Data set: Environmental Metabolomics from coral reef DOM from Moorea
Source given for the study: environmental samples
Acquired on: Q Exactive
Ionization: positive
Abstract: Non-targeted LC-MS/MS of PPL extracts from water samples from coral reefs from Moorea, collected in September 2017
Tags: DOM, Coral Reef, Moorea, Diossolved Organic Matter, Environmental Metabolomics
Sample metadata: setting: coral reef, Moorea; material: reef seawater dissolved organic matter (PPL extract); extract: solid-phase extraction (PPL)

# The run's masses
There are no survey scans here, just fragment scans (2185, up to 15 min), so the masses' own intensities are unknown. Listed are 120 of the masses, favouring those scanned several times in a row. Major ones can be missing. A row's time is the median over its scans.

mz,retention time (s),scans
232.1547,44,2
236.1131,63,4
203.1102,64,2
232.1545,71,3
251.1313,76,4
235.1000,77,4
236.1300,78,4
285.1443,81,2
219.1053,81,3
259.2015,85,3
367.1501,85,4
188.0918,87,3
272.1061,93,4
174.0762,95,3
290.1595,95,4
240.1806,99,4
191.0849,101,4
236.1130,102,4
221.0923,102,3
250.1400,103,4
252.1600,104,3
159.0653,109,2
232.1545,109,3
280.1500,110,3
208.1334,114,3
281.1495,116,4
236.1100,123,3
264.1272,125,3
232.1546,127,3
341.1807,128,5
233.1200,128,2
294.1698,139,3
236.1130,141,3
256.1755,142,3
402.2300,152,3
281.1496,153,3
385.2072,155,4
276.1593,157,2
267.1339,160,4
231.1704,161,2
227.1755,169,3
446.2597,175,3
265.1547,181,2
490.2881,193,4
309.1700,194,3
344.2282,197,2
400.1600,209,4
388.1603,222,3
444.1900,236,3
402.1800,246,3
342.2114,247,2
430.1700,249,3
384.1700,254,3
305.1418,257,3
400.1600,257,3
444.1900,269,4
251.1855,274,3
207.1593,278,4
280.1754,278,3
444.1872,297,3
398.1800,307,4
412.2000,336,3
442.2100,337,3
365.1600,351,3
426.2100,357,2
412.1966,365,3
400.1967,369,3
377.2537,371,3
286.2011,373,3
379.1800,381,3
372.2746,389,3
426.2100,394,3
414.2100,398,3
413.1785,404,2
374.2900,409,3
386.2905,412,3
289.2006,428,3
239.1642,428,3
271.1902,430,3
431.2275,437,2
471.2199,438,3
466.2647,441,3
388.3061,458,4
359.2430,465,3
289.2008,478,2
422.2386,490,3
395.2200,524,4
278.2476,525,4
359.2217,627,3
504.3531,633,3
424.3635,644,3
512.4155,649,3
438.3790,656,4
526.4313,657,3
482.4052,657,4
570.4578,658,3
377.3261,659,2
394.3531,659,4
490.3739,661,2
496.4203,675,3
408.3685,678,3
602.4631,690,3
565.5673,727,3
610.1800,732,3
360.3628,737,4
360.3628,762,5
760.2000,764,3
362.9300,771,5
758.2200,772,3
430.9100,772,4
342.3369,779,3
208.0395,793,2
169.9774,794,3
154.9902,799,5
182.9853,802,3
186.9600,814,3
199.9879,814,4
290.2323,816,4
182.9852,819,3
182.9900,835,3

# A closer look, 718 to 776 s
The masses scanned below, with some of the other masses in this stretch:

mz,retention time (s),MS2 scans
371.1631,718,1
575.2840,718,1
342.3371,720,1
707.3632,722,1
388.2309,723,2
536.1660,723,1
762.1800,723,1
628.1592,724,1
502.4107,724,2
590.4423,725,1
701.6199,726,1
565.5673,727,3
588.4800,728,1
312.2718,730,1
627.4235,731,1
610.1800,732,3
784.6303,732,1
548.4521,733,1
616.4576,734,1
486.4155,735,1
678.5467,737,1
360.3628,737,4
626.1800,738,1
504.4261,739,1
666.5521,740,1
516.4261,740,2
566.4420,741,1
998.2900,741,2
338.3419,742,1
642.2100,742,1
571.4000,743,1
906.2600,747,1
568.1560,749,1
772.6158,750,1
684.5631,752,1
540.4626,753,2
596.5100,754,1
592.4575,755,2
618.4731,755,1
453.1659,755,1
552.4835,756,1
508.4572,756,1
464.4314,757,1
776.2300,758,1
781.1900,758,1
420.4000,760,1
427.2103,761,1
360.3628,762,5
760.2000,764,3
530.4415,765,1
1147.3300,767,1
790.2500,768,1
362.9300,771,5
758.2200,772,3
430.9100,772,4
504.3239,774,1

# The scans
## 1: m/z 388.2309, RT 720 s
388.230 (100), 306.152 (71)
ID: Ion formula probably C21H28F2N5+.
Structure candidates for C21H27F2N5 [M+H]+, most likely first:
  FC(F)c1cc(-c2ccnc(NC3CCCCC3)c2)nc(N2CCNCC2)c1, p=0.37
  not listed, p=0.63
Fragment ions:
  388.230 = precursor
  306.152 = C15H18F2N5+ (C6H10 lost)

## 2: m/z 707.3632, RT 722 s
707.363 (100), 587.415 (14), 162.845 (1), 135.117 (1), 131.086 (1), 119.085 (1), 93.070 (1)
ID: By mass alone: 135.117 C10H15+, 119.085 C9H11+, 93.070 C7H9+.

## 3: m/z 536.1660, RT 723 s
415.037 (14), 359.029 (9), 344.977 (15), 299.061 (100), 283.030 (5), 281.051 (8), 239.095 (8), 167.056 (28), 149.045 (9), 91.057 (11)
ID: Reads as siloxane background ion.

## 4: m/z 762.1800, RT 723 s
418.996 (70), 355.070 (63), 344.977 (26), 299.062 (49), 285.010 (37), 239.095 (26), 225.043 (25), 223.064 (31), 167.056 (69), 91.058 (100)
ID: Reads as siloxane background ion.

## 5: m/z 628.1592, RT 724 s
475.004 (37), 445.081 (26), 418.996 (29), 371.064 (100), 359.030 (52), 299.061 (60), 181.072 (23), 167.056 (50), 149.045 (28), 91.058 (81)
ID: Reads as siloxane background ion.

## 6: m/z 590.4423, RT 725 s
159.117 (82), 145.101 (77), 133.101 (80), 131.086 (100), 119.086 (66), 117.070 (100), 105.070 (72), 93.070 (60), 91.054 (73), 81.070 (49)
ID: Ion formula probably C35H60NO6+.
Fragment ions:
  159.117 = C12H15+
  145.101 = C11H13+
  133.101 = C10H13+
  131.086 = C10H11+
  119.086 = C9H11+
  117.070 = C9H9+
  105.070 = C8H9+
  93.070 = C7H9+
  91.054 = C7H7+
  81.070 = C6H9+

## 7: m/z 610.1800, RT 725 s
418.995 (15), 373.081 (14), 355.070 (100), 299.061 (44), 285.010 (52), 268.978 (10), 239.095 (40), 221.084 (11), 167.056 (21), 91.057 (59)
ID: Reads as siloxane background ion.

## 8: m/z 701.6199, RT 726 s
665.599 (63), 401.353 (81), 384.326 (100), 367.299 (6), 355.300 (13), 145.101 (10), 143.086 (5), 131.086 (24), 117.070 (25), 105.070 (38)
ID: Tentatively CCCCCCC(O)CCCCCCCCCCC(=O)NCc1cccc(CNC(=O)CCCCCCCCCCC(O)CCCCCC)c1 or a related isomer (C44H80N2O4, [M+H]+). Class: Fatty Acyls.
Fragment ions:
  665.599 = C44H77N2O2+ (2 H2O lost)
  401.353 = C26H45N2O+
  384.326 = C26H42NO+
  367.299 = C26H39O+
  355.300 = C25H39O+
  145.101 = C11H13+
  143.086 = C11H11+
  131.086 = C10H11+
  117.070 = C9H9+
  105.070 = C8H9+

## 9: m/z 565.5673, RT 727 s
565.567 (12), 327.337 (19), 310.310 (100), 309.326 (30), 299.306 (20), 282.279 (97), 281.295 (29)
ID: Likely N-[2-(hexadecanoylamino)ethyl]octadecanamide, CCCCCCCCCCCCCCCCCC(=O)NCCNC(=O)CCCCCCCCCCCCCCC or a close isomer (C36H72N2O2, [M+H]+). Class: Fatty Acyls.
Fragment ions:
  565.567 = precursor
  327.337 = C20H43N2O+
  310.310 = C20H40NO+
  309.326 = C20H41N2+
  299.306 = C18H39N2O+
  282.279 = C18H36NO+
  281.295 = C18H37N2+

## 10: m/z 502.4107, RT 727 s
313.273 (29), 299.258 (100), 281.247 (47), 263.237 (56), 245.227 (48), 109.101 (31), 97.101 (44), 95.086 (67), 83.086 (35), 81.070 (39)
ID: Ion formula C28H56NO6+; adduct and structure open.
Fragment ions:
  313.273 = C19H37O3+
  299.258 = C18H35O3+
  281.247 = C18H33O2+
  263.237 = C18H31O+
  245.227 = C18H29+
  109.101 = C8H13+
  97.101 = C7H13+
  95.086 = C7H11+
  83.086 = C6H11+
  81.070 = C6H9+

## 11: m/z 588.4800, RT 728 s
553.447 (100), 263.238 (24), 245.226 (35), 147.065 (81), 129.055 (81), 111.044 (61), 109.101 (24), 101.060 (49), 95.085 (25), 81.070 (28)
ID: Ion formula probably C33H66NO7+.
Fragment ions:
  553.447 = C33H61O6+ (H2O + NH3 lost)
  263.238 = C18H31O+
  245.226 = C18H29+
  147.065 = C6H11O4+
  129.055 = C6H9O3+
  111.044 = C6H7O2+
  109.101 = C8H13+
  101.060 = C5H9O2+
  95.085 = C7H11+
  81.070 = C6H9+

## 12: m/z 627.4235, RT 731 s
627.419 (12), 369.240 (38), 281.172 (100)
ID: Ion formula probably C36H60NaO7+.
Fragment ions:
  627.419 = precursor
  369.240 = C22H34NaO3+
  281.172 = C14H26NaO4+

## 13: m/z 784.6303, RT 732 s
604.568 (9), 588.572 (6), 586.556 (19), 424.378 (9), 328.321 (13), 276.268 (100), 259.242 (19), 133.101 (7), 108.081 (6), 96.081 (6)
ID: Probably HexCer 39:2;O3, C45H85NO9, as [M+H]+.
Fragment ions:
  604.568 = C39H74NO3+
  588.572 = C39H74NO2+
  586.556 = C39H72NO2+
  424.378 = C26H50NO3+
  328.321 = C20H42NO2+
  276.268 = C19H34N+
  259.242 = C19H31+
  133.101 = C10H13+
  108.081 = C7H10N+
  96.081 = C6H10N+

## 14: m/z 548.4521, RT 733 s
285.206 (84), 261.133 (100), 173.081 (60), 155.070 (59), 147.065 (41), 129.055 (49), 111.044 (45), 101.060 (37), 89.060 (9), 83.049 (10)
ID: C30H62NO7+; most likely C30H58O7 as [M+NH4]+. No structure assigned. Class: Fatty Acyls.
Fragment ions:
  285.206 = C16H29O4+
  261.133 = C12H21O6+
  173.081 = C8H13O4+
  155.070 = C8H11O3+
  147.065 = C6H11O4+
  129.055 = C6H9O3+
  111.044 = C6H7O2+
  101.060 = C5H9O2+
  83.049 = C5H7O+

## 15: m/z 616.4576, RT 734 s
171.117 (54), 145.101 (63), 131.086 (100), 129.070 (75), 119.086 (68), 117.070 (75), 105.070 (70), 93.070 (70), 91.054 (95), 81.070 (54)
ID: Ion formula probably C37H62NO6+.
Fragment ions:
  171.117 = C13H15+
  145.101 = C11H13+
  131.086 = C10H11+
  129.070 = C10H9+
  119.086 = C9H11+
  117.070 = C9H9+
  105.070 = C8H9+
  93.070 = C7H9+
  91.054 = C7H7+
  81.070 = C6H9+

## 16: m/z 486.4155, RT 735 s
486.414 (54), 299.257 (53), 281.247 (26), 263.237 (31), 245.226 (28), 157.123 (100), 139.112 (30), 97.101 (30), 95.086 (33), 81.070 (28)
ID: Ion formula probably C28H56NO5+.
Fragment ions:
  486.414 = precursor
  299.257 = C18H35O3+
  281.247 = C18H33O2+
  263.237 = C18H31O+
  245.226 = C18H29+
  157.123 = C9H17O2+
  139.112 = C9H15O+
  97.101 = C7H13+
  95.086 = C7H11+
  81.070 = C6H9+

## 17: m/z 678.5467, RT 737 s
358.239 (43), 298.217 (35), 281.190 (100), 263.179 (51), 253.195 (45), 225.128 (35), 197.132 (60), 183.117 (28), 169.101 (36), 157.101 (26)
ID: Ranked ion formulas (unconfirmed): C44H72NO4+, score 0.80. Assuming C44H72NO4+: assigned ions: 358.239 C22H32NO3+, 298.217 C20H28NO+, 281.190 C20H25O+, 263.179 C20H23+, 253.195 C19H25+, 225.128 C16H17O+, 197.132 C15H17+, 183.117 C14H15+, 169.101 C13H13+, 157.101 C12H13+.

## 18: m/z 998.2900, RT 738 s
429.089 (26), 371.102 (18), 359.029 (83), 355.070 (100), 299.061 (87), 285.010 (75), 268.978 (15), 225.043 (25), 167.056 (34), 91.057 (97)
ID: Reads as siloxane background ion.

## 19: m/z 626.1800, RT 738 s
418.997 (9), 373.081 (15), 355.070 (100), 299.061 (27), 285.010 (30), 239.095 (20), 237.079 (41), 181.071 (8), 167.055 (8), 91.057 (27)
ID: Reads as siloxane background ion.

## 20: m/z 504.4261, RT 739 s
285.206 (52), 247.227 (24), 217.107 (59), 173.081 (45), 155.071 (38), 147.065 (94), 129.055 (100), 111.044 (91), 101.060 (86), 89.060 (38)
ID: C28H58NO6+; most likely C28H54O6 as [M+NH4]+. No structure assigned.
Fragment ions:
  247.227 = C14H31O3+
  217.107 = C10H17O5+
  173.081 = C8H13O4+
  155.071 = C8H11O3+
  147.065 = C6H11O4+
  129.055 = C6H9O3+
  111.044 = C6H7O2+
  101.060 = C5H9O2+

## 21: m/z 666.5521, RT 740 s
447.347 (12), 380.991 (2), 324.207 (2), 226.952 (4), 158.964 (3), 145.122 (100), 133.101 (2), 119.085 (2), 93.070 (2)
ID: Ion formula probably C36H76NO9+.
Structure candidates for C36H72O9 [M+NH4]+, most likely first:
  CCCCCCCCCCCCCCCCCC(=O)OCCOCCOCCOCCOCCOCCOCCOCCCC, p=0.49
  not listed, p=0.51
Fragment ions:
  145.122 = C8H17O2+

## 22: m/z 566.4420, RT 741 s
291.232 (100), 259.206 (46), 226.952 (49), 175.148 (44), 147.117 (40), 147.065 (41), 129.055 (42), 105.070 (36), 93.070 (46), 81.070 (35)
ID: Ion formula probably C33H60NO6+.
Fragment ions:
  291.232 = C19H31O2+
  259.206 = C18H27O+
  175.148 = C13H19+
  147.117 = C11H15+
  147.065 = C6H11O4+
  129.055 = C6H9O3+
  105.070 = C8H9+
  93.070 = C7H9+
  81.070 = C6H9+

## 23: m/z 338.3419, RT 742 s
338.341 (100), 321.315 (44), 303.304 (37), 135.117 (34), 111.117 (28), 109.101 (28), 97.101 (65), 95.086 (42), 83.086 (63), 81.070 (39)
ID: C22H44NO+; most likely C22H43NO as [M+H]+. No structure assigned. Class: Fatty Acyls.
Fragment ions:
  338.341 = precursor
  321.315 = C22H41O+ (NH3 lost)
  303.304 = C22H39+ (H2O + NH3 lost)
  135.117 = C10H15+
  111.117 = C8H15+
  109.101 = C8H13+
  97.101 = C7H13+
  95.086 = C7H11+
  83.086 = C6H11+
  81.070 = C6H9+

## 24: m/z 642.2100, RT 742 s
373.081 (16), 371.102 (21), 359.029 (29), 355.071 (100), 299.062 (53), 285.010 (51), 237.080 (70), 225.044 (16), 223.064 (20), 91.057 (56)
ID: Reads as siloxane background ion.

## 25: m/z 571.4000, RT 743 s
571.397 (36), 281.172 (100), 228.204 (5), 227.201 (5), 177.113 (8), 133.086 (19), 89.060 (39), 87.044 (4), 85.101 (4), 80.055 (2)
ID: By mass alone: 133.086 C6H13O3+, 89.060 C4H9O2+.

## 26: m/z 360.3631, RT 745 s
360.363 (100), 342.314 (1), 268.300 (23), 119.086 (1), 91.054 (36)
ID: [M]+ of C25H46N: Cetalkonium, CCCCCCCCCCCCCCCC[N+](C)(C)Cc1ccccc1, or an isomer much like it. Class: Benzene and substituted derivatives.
Fragment ions:
  360.363 = precursor
  268.300 = C18H38N+ (C7H8 lost)
  91.054 = C7H7+

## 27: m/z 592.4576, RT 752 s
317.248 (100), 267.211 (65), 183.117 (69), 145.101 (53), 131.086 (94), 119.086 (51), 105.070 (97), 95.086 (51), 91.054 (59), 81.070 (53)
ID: C35H62NO6+; most likely C35H58O6 as [M+NH4]+. No structure assigned. Class: Fatty Acyls.
Fragment ions:
  317.248 = C21H33O2+
  267.211 = C20H27+
  183.117 = C14H15+
  145.101 = C11H13+
  131.086 = C10H11+
  119.086 = C9H11+
  105.070 = C8H9+
  95.086 = C7H11+
  91.054 = C7H7+
  81.070 = C6H9+

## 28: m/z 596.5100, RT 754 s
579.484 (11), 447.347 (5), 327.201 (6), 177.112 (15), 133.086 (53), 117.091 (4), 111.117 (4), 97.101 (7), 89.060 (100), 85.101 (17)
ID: C32H70NO8+; most likely C32H66O8 as [M+NH4]+. No structure assigned. Class: Organooxygen compounds.
Structure candidates for C32H66O8 [M+NH4]+, most likely first:
  CCCCCCCCCCCCCCCCCCOCCOCCOCCOCCOCCOCCOCCO, p=0.51
  not listed, p=0.49
Fragment ions:
  579.484 = C32H67O8+ (NH3 lost)
  327.201 = C14H31O8+
  111.117 = C8H15+
  97.101 = C7H13+
  85.101 = C6H13+

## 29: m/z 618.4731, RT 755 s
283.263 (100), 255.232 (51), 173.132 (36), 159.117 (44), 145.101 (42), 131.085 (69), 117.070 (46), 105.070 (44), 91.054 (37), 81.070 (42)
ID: C37H64NO6+; most likely C37H60O6 as [M+NH4]+. No structure assigned.
Fragment ions:
  283.263 = C18H35O2+
  255.232 = C16H31O2+
  173.132 = C13H17+
  159.117 = C12H15+
  145.101 = C11H13+
  131.085 = C10H11+
  117.070 = C9H9+
  105.070 = C8H9+
  91.054 = C7H7+
  81.070 = C6H9+

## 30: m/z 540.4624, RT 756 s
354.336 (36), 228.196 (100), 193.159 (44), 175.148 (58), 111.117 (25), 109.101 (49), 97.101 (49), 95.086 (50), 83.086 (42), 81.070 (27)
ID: Ion formula probably C32H62NO5+.
Fragment ions:
  354.336 = C22H44NO2+
  228.196 = C13H26NO2+
  193.159 = C13H21O+
  175.148 = C13H19+
  111.117 = C8H15+
  109.101 = C8H13+
  97.101 = C7H13+
  95.086 = C7H11+
  83.086 = C6H11+
  81.070 = C6H9+

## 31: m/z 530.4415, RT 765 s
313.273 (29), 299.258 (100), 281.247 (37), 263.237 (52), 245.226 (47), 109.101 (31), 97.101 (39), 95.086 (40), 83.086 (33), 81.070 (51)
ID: C30H60NO6+; most likely C30H56O6 as [M+NH4]+. No structure assigned.
Fragment ions:
  313.273 = C19H37O3+
  299.258 = C18H35O3+
  281.247 = C18H33O2+
  263.237 = C18H31O+
  245.226 = C18H29+
  109.101 = C8H13+
  97.101 = C7H13+
  95.086 = C7H11+
  83.086 = C6H11+
  81.070 = C6H9+

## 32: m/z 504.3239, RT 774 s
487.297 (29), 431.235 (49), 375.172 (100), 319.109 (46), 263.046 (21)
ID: Tentatively CC(C)(C)c1cc2c(c(C(C)(C)C)c1)OP(=O)(O)Oc1c(cc(C(C)(C)C)cc1C(C)(C)C)C2 (C29H43O4P, [M+NH4]+).
Structure candidates for C29H43O4P [M+NH4]+, most likely first:
  CC(C)(C)c1cc2c(c(C(C)(C)C)c1)OP(=O)(O)Oc1c(cc(C(C)(C)C)cc1C(C)(C)C)C2, p=0.63
  not listed, p=0.37
Fragment ions:
  487.297 = C29H44O4P+ (NH3 lost)
  431.235 = C25H36O4P+ (C4H11N lost)
  375.172 = C21H28O4P+
  319.109 = C17H20O4P+
  263.046 = C13H12O4P+

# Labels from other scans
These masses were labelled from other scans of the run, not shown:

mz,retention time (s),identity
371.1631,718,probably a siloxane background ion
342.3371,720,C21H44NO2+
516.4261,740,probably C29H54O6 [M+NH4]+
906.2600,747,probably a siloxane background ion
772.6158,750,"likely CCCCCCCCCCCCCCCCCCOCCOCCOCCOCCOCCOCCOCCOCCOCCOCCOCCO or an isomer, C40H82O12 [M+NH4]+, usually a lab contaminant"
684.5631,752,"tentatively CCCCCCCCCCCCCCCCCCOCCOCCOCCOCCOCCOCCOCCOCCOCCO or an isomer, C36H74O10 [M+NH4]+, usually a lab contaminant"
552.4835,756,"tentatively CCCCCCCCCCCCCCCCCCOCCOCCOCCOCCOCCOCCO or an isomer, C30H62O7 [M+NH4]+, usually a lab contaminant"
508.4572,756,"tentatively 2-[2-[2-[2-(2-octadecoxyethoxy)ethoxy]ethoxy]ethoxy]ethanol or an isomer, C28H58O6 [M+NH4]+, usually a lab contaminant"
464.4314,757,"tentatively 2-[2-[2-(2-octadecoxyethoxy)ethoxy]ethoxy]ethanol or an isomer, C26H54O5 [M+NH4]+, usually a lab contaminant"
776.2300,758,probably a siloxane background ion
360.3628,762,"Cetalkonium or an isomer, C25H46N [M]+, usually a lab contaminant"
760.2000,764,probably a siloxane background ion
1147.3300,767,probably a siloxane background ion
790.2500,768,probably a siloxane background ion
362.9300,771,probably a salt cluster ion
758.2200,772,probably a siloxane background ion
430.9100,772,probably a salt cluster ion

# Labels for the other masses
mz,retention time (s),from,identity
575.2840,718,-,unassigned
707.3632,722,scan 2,unassigned
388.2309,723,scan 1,tentatively C21H28F2N5+
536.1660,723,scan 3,probably a siloxane background ion
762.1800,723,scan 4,probably a siloxane background ion
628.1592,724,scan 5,probably a siloxane background ion
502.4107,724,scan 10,C28H56NO6+
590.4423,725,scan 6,tentatively C35H60NO6+
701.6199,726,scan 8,"tentatively CCCCCCC(O)CCCCCCCCCCC(=O)NCc1cccc(CNC(=O)CCCCCCCCCCC(O)CCCCCC)c1 or an isomer, C44H80N2O4 [M+H]+, usually a lab contaminant"
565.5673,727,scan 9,"likely N-[2-(hexadecanoylamino)ethyl]octadecanamide or an isomer, C36H72N2O2 [M+H]+, usually a lab contaminant"
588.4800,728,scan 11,tentatively C33H66NO7+
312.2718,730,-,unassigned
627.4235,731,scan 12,tentatively C36H60NaO7+
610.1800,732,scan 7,probably a siloxane background ion
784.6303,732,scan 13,"likely HexCer 39:2;O3, C45H85NO9 [M+H]+"
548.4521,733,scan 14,probably C30H58O7 [M+NH4]+
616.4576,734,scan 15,tentatively C37H62NO6+
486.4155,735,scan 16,tentatively C28H56NO5+
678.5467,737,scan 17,unassigned
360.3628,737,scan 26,"Cetalkonium or an isomer, C25H46N [M]+, usually a lab contaminant"
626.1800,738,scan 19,probably a siloxane background ion
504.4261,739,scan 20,probably C28H54O6 [M+NH4]+
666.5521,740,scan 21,tentatively C36H76NO9+
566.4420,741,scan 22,tentatively C33H60NO6+
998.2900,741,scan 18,probably a siloxane background ion
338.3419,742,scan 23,probably C22H43NO [M+H]+
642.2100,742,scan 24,probably a siloxane background ion
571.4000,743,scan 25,unassigned
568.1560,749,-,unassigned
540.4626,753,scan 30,tentatively C32H62NO5+
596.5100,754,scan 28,probably C32H66O8 [M+NH4]+
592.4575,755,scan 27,probably C35H58O6 [M+NH4]+
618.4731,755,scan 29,probably C37H60O6 [M+NH4]+
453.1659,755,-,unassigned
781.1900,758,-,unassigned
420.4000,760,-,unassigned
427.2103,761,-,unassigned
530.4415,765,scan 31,probably C30H56O6 [M+NH4]+
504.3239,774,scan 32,"tentatively CC(C)(C)c1cc2c(c(C(C)(C)C)c1)OP(=O)(O)Oc1c(cc(C(C)(C)C)cc1C(C)(C)C)C2, C29H43O4P [M+NH4]+, usually a lab contaminant"